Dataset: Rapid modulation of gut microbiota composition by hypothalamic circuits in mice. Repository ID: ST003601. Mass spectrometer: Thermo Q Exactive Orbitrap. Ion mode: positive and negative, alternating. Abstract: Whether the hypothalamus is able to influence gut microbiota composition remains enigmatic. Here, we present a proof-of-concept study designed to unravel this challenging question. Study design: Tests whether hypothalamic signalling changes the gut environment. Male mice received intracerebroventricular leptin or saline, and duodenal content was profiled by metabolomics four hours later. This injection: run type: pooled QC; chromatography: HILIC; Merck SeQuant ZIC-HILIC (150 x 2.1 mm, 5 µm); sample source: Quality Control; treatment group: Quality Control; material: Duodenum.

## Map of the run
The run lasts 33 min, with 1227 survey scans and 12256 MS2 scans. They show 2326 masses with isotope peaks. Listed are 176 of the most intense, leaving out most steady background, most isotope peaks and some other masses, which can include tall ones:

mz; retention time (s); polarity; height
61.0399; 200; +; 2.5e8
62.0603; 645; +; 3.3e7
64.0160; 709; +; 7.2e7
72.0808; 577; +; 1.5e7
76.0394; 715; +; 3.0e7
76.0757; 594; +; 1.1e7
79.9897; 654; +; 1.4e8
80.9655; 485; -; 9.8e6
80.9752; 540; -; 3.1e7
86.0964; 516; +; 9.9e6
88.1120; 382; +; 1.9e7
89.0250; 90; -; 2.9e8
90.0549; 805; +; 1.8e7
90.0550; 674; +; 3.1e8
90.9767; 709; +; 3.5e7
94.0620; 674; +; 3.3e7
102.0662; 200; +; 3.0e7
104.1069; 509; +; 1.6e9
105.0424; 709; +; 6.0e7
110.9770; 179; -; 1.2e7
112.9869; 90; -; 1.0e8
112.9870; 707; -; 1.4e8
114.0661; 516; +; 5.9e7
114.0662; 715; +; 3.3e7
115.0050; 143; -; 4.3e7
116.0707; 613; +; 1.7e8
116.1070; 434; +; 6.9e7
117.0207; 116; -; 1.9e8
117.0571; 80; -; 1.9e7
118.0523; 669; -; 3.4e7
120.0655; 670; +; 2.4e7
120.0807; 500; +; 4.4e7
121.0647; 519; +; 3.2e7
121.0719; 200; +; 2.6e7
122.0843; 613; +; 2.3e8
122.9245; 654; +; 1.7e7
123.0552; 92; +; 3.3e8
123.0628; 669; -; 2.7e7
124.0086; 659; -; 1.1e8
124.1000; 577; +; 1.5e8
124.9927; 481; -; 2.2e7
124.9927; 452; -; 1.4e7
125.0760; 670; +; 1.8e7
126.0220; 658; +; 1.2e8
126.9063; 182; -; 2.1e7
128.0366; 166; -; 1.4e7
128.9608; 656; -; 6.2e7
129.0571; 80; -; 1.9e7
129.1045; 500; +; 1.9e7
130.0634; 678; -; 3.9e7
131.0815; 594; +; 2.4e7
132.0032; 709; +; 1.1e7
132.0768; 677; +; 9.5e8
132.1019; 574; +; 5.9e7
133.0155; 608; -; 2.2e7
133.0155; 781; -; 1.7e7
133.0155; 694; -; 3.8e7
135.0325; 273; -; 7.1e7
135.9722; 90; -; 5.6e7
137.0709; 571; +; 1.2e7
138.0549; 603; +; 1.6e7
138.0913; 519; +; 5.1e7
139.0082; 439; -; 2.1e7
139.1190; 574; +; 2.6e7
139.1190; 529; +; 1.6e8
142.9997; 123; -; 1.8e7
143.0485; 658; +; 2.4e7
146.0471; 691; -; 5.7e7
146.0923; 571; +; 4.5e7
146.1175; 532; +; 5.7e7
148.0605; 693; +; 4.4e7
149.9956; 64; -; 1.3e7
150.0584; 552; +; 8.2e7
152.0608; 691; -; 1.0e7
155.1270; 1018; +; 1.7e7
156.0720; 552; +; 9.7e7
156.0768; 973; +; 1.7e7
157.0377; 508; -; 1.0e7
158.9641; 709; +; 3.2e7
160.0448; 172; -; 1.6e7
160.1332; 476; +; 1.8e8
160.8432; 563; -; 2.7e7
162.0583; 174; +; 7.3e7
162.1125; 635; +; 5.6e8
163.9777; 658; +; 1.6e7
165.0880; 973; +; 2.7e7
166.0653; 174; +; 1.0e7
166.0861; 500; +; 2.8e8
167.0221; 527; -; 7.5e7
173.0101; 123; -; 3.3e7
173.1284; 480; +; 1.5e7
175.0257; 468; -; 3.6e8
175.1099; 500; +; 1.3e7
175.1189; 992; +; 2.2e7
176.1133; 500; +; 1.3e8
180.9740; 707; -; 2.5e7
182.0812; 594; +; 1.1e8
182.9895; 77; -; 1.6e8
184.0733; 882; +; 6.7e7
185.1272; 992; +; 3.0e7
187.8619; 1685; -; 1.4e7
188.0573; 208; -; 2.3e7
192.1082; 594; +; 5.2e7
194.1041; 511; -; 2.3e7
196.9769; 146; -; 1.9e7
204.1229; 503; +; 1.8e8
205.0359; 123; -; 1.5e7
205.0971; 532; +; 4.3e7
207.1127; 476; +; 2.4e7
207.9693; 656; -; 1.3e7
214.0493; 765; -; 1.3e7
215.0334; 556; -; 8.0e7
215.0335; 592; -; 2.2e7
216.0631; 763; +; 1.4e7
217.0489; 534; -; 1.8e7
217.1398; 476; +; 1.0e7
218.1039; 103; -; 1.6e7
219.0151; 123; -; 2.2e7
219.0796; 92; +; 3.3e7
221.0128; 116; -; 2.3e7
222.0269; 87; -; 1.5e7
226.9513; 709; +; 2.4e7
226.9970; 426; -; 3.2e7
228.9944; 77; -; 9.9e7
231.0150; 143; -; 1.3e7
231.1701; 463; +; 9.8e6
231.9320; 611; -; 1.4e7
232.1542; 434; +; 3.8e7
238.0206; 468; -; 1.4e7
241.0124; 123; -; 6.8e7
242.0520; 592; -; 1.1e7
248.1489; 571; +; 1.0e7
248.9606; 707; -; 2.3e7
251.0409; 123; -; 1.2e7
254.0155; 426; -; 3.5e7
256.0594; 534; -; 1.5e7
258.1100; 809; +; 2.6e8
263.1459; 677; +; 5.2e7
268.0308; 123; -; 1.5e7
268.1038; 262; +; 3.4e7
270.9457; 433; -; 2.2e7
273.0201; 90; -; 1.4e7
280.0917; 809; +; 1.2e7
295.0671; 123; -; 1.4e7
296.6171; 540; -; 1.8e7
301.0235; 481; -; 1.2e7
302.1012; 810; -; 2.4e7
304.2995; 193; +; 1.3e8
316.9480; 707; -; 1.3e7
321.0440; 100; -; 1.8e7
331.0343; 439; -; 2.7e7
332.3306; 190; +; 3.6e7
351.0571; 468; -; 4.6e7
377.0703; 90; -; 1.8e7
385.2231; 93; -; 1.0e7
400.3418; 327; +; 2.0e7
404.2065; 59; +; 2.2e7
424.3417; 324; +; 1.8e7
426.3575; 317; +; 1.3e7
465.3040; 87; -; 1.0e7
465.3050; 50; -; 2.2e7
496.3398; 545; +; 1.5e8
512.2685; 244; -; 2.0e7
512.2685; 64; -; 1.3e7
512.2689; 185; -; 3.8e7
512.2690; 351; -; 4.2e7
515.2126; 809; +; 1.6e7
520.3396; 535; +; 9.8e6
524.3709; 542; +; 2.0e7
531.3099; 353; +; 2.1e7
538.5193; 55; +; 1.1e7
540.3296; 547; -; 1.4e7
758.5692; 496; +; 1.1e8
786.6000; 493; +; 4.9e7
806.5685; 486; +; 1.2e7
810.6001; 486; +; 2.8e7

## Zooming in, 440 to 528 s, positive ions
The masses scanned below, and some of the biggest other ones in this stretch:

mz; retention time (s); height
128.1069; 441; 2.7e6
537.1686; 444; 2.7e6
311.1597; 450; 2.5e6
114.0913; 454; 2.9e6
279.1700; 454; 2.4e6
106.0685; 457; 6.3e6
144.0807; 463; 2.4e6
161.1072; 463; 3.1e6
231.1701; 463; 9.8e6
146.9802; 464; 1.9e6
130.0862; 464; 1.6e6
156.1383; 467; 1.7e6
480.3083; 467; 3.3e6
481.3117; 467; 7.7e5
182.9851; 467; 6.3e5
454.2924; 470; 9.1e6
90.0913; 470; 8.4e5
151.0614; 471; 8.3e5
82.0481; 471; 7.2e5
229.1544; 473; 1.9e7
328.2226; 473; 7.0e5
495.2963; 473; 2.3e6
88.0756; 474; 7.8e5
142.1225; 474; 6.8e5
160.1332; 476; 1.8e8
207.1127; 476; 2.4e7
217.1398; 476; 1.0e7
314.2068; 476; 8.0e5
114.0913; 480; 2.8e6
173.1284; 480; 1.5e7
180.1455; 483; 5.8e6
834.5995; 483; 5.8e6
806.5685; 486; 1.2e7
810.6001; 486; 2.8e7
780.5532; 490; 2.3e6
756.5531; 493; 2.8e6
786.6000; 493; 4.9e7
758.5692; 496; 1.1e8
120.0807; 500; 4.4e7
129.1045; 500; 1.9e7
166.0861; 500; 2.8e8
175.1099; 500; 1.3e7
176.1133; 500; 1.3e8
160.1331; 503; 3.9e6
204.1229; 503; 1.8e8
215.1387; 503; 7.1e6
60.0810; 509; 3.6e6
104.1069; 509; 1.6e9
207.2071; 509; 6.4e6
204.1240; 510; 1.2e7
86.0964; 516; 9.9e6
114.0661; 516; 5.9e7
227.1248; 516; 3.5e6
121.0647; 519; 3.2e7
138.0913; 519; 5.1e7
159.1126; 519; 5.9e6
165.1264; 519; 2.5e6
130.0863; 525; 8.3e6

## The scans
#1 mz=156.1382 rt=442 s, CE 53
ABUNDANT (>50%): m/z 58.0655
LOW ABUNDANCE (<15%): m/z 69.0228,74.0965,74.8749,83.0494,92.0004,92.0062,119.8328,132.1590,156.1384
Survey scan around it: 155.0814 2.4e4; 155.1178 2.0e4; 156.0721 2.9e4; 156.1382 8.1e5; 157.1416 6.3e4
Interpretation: Ion C9H18NO+, likely [M+H]+ of C9H17NO; structure open. Estimated probability 0.75.
Chance of each structure for C9H17NO [M+H]+:
  Triacetonamine, CC1(C)CC(=O)CC(C)(C)N1 16%
  none of these 84%
Peaks:
  58.0655 C3H8N+
  83.0494 C5H7O+
  156.1384 precursor

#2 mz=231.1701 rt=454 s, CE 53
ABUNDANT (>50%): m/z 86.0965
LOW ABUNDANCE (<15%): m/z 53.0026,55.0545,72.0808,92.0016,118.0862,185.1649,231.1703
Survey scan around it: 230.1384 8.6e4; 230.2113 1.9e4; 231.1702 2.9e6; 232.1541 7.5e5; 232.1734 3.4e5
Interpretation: [M+H]+ of C11H22N2O3; a weak lead is H-Ile-Val-OH, CCC(C)C(N)C(=O)NC(C(=O)O)C(C)C or something close to it. Estimated probability 0.52. Likely class: Carboxylic acids and derivatives.
Peaks:
  72.0808 C4H10N+
  86.0965 C5H12N+
  231.1703 precursor

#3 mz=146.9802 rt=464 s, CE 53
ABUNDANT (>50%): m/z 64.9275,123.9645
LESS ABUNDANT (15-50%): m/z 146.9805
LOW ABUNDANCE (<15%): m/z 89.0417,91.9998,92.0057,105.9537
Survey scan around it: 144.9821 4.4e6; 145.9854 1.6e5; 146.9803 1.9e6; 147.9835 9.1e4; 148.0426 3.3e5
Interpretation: Likely inorganic or metal-containing ion. Estimated probability 0.80.

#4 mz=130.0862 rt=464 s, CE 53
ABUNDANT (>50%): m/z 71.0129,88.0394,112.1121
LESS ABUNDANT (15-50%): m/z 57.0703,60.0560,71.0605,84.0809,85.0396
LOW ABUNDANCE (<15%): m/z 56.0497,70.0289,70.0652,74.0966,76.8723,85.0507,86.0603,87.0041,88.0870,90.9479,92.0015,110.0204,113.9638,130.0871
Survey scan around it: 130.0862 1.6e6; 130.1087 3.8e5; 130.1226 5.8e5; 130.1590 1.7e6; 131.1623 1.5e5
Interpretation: Ion C6H12NO2+, likely [M+H]+ of C6H11NO2; structure open. Estimated probability 0.84. The spectrum may be mixed.
Chance of each structure for C6H11NO2 [M+H]+:
  2-imino-4-methylpentanoic acid, CC(C)CC(=N)C(=O)O 4%
  3-oxo-N-propan-2-ylpropanamide, CC(C)NC(=O)CC=O 4%
  3-(propylamino)prop-2-enoic acid, CCCNC=CC(=O)O 4%
  none of these 88%
Peaks:
  56.0497 C3H6N+
  57.0703 C4H9+
  70.0652 C4H8N+
  71.0129 C3H3O2+
  74.0966 C4H12N+
  84.0809 C5H10N+
  88.0394 C3H6NO2+
  130.0871 precursor

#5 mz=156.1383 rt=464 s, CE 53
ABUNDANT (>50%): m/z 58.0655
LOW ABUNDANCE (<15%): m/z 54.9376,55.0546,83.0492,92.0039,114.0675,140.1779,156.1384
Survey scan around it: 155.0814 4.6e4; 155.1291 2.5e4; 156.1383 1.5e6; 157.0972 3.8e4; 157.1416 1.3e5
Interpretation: Likely Triacetonamine, CC1(C)CC(=O)CC(C)(C)N1 (C9H17NO, [M+H]+). Estimated probability 0.85. Likely class: Piperidines.
Chance of each structure for C9H17NO [M+H]+:
  Triacetonamine, CC1(C)CC(=O)CC(C)(C)N1 85%
  none of these 15%
Peaks:
  58.0655 C3H8N+
  83.0492 C5H7O+
  156.1384 precursor

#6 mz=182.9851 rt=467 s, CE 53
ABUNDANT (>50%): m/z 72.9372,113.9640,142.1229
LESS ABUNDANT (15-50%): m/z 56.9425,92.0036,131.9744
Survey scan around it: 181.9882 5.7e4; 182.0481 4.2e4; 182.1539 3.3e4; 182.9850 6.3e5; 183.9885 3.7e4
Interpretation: Likely inorganic or metal-containing ion. Estimated probability 0.80.

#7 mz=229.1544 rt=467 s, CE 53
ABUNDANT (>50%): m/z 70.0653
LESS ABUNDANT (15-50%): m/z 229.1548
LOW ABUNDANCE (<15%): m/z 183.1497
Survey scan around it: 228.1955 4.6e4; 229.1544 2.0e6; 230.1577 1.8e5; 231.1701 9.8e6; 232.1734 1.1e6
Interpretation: Ion C11H21N2O3+, likely [M+H]+ of C11H20N2O3; structure open. Estimated probability 0.74. Likely class: Carboxylic acids and derivatives.
Chance of each structure for C11H20N2O3 [M+H]+:
  Pro-ile, CCC(C)C(NC(=O)C1CCCN1)C(=O)O 22%
  none of these 78%
Peaks:
  70.0653 C4H8N+
  229.1548 precursor

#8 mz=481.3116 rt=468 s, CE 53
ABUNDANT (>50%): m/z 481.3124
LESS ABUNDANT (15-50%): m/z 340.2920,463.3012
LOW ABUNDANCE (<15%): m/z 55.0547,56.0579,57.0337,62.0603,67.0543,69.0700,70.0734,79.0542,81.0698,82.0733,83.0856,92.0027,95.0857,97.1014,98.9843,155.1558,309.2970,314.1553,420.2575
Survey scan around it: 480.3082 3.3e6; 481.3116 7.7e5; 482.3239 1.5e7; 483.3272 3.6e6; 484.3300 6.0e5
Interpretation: Composition C23H47NO7P+; not identified further. Estimated probability 0.98. Likely class: Glycerophospholipids. What was isolated is the M+1 isotope of that ion.

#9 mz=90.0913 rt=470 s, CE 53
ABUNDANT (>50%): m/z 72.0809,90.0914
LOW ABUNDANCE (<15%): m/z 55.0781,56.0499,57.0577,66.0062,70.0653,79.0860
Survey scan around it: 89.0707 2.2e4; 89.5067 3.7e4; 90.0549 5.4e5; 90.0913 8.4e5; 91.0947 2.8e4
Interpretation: Likely Dimethylethanolamine, CN(C)CCO (C4H11NO, [M+H]+). Estimated probability 0.77. Likely class: Organonitrogen compounds.
Chance of each structure for C4H11NO [M+H]+:
  Dimethylethanolamine, CN(C)CCO 77%
  none of these 23%
Peaks:
  72.0809 C4H10N+
  90.0914 precursor

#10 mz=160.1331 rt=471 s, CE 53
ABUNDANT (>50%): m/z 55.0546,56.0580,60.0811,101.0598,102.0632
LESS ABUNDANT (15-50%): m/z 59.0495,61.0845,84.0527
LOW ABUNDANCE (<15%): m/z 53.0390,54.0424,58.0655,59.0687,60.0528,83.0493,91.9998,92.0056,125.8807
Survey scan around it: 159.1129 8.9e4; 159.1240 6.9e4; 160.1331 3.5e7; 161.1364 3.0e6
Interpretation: Composition C8H18NO2+; not identified further. Some main peaks are unassigned, so the spectrum may be mixed.

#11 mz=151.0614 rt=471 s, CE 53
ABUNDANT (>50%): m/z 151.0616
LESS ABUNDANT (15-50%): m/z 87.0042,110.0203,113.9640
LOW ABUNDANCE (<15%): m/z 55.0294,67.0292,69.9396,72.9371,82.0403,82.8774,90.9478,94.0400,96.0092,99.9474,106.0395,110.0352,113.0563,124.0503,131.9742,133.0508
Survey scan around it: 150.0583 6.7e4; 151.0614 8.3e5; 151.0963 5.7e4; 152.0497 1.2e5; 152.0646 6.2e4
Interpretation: Composition C6H7N4O+; not identified further. A better scan would help confirm this.

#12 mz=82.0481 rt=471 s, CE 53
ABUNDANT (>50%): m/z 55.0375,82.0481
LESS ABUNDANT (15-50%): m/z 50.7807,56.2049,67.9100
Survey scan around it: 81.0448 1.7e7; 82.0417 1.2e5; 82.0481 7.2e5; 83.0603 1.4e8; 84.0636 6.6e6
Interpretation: Composition C4H5N2+; not identified further. What was isolated is the M+1 isotope of that ion.

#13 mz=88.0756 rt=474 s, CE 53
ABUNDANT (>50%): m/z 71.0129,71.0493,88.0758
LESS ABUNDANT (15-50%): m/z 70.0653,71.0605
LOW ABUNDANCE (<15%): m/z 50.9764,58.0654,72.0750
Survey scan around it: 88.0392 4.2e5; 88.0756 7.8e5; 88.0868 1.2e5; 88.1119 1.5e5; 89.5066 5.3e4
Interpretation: Composition C4H10NO+; not identified further. Estimated probability 1.00.
Peaks:
  58.0654 C3H8N+
  70.0653 C4H8N+
  71.0493 C4H7O+
  88.0758 precursor

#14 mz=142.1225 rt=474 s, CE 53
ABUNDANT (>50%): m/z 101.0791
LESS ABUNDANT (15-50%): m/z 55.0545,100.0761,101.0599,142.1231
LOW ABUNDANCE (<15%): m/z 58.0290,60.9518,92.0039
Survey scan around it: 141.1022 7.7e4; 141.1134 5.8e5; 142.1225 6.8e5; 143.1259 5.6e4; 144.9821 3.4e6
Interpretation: Composition C8H16NO+; not identified further. Some main peaks are unassigned, so the spectrum may be mixed.

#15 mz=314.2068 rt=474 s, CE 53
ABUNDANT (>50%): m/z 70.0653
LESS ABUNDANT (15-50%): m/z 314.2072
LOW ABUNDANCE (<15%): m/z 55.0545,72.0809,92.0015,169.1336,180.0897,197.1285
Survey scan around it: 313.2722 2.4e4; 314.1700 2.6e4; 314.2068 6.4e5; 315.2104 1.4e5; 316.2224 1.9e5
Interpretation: [M+H]+ of C15H27N3O4; a weak lead is Pro-Val-Val, CC(C)C(NC(=O)C(NC(=O)C1CCCN1)C(C)C)C(=O)O or something close to it. Estimated probability 0.66.
Peaks:
  70.0653 C4H8N+
  72.0809 C4H10N+
  169.1336 C9H17N2O+
  197.1285 C10H17N2O2+
  314.2072 precursor

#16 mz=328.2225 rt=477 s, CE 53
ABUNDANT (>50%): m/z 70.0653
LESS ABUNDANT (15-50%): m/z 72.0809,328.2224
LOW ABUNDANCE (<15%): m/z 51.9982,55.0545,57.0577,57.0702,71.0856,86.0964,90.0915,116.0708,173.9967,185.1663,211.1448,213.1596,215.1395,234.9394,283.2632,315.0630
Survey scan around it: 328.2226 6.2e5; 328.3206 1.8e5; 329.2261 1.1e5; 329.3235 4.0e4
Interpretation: Ion C16H30N3O4+, likely [M+H]+ of C16H29N3O4; structure open. Estimated probability 0.92.
Chance of each structure for C16H29N3O4 [M+H]+:
  Ile-Pro-Val, CCC(C)C(N)C(=O)N1CCCC1C(=O)NC(C(=O)O)C(C)C 28%
  Leu-Pro-Val, CC(C)CC(N)C(=O)N1CCCC1C(=O)NC(C(=O)O)C(C)C 10%
  CCC(C)C(NC(=O)C1CCCN1C(=O)C(N)C(C)C)C(=O)O 3%
  none of these 59%
Peaks:
  55.0545 C4H7+
  70.0653 C4H8N+
  72.0809 C4H10N+
  86.0964 C5H12N+
  90.0915 C4H12NO+
  116.0708 C5H10NO2+
  213.1596 C11H21N2O2+
  215.1395 C10H19N2O3+
  328.2224 precursor

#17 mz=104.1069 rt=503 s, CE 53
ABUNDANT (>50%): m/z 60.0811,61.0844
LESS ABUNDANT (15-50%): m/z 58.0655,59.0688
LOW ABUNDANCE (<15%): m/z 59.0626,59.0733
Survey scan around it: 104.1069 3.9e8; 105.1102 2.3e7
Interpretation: Choline, C[N+](C)(C)CCO; C5H14NO, [M]+. No standard was run. Some main peaks are unassigned, so the spectrum may be mixed.

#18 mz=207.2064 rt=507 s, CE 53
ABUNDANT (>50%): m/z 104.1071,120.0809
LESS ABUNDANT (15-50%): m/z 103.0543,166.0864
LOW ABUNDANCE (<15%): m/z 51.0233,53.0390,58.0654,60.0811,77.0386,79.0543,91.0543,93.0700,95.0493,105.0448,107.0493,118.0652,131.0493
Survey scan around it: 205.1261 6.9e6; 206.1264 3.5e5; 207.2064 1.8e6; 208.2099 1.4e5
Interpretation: Possibly a dimer of the ion at 104.1071. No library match. No formula scored well.

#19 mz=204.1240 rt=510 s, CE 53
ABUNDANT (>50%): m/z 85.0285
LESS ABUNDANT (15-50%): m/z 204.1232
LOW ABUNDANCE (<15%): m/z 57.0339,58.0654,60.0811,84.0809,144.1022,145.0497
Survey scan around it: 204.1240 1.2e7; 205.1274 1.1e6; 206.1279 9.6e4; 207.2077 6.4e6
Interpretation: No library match. No formula scored well.

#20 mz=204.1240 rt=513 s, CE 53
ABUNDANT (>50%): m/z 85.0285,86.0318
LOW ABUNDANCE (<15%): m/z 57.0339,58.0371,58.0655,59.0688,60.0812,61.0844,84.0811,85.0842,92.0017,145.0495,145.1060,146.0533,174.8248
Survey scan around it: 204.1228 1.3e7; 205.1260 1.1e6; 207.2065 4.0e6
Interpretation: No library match. No formula scored well.

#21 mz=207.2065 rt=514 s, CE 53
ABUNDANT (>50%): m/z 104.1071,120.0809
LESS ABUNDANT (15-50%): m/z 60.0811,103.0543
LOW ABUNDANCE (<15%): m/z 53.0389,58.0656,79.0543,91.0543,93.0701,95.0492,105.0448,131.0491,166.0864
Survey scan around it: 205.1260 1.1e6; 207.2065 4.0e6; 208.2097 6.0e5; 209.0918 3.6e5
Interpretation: Possibly a dimer of the ion at 104.1071. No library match. No formula scored well.

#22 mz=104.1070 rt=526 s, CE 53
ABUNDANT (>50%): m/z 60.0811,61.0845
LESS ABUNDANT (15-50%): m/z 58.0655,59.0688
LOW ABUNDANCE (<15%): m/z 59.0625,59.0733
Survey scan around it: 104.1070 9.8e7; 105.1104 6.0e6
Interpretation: Choline, C[N+](C)(C)CCO; C5H14NO, [M]+. No standard was run. Some main peaks are unassigned, so the spectrum may be mixed.

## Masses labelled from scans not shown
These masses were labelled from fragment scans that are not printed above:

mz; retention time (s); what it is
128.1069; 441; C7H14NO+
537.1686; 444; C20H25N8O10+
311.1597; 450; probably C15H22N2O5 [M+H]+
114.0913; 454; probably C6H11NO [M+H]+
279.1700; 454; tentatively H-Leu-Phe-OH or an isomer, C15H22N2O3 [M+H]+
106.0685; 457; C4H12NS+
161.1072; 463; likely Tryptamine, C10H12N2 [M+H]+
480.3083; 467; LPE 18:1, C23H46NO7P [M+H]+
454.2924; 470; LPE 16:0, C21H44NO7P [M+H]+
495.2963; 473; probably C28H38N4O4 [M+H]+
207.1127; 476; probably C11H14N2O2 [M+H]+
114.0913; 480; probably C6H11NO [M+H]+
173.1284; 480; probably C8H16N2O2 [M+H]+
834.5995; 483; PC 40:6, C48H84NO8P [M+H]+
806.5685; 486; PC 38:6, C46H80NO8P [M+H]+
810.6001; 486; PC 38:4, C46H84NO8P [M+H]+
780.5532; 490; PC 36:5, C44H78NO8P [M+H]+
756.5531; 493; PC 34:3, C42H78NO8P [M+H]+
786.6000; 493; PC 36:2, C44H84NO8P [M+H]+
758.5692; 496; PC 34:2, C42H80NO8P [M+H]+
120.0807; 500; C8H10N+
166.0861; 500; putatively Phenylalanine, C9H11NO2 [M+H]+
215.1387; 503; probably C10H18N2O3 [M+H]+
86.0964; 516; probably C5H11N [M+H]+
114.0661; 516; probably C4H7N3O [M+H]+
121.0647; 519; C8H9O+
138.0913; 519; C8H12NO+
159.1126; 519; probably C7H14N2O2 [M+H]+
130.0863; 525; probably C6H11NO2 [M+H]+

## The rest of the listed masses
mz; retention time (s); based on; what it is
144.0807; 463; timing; probably [M+H-NH3]+ of the molecule that gives 161.1072 (likely Tryptamine)
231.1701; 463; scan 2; tentatively H-Ile-Val-OH or an isomer, C11H22N2O3 [M+H]+
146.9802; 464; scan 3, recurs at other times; probably an inorganic or metal-containing ion (perhaps background, or a peak's tail)
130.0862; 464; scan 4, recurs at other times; probably C6H11NO2 [M+H]+ (the spectrum may be mixed) (perhaps background, or a peak's tail)
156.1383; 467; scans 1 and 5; likely Triacetonamine, C9H17NO [M+H]+, usually a lab contaminant
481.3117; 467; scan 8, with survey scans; probably an isotope peak of 480.3083
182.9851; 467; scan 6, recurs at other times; probably an inorganic or metal-containing ion (perhaps background, or a peak's tail)
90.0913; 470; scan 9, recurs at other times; likely Dimethylethanolamine, C4H11NO [M+H]+ (perhaps background, or a peak's tail)
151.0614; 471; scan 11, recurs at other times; probably C6H7N4O+ (perhaps background, or a peak's tail)
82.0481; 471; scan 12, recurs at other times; perhaps an isotope peak of C4H5N2+ (perhaps background, or a peak's tail)
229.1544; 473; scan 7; probably C11H20N2O3 [M+H]+
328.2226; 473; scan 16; probably C16H29N3O4 [M+H]+
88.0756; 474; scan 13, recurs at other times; C4H10NO+ (perhaps background, or a peak's tail)
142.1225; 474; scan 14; probably C8H16NO+ (the spectrum may be mixed)
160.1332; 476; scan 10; probably C8H18NO2+ (the spectrum may be mixed)
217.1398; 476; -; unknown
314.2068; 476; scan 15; tentatively Pro-Val-Val or an isomer, C15H27N3O4 [M+H]+
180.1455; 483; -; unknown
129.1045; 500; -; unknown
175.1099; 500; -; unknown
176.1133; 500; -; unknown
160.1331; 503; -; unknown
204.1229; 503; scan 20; unknown
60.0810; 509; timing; probably an in-source fragment of the molecule that gives 104.1069 (likely Choline)
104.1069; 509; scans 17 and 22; likely Choline, C5H14NO [M]+ (the spectrum may be mixed)
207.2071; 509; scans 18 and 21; unknown
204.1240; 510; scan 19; unknown
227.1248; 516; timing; probably [2M+H]+ of the molecule that gives 114.0661 (C4H7N3O)
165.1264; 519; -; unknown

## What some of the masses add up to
- At 463 s, 2 masses probably come from one molecule, likely Tryptamine (C10H12N2): 161.1072 [M+H]+ and 144.0807 [M+H-NH3]+.
- At 509 s, 2 masses probably come from one molecule, likely Choline (C5H14NO): 104.1069 [M]+ and 60.0810 fragment.
- At 516 s, 2 masses probably come from one molecule, C4H7N3O: 114.0661 [M+H]+ and 227.1248 [2M+H]+.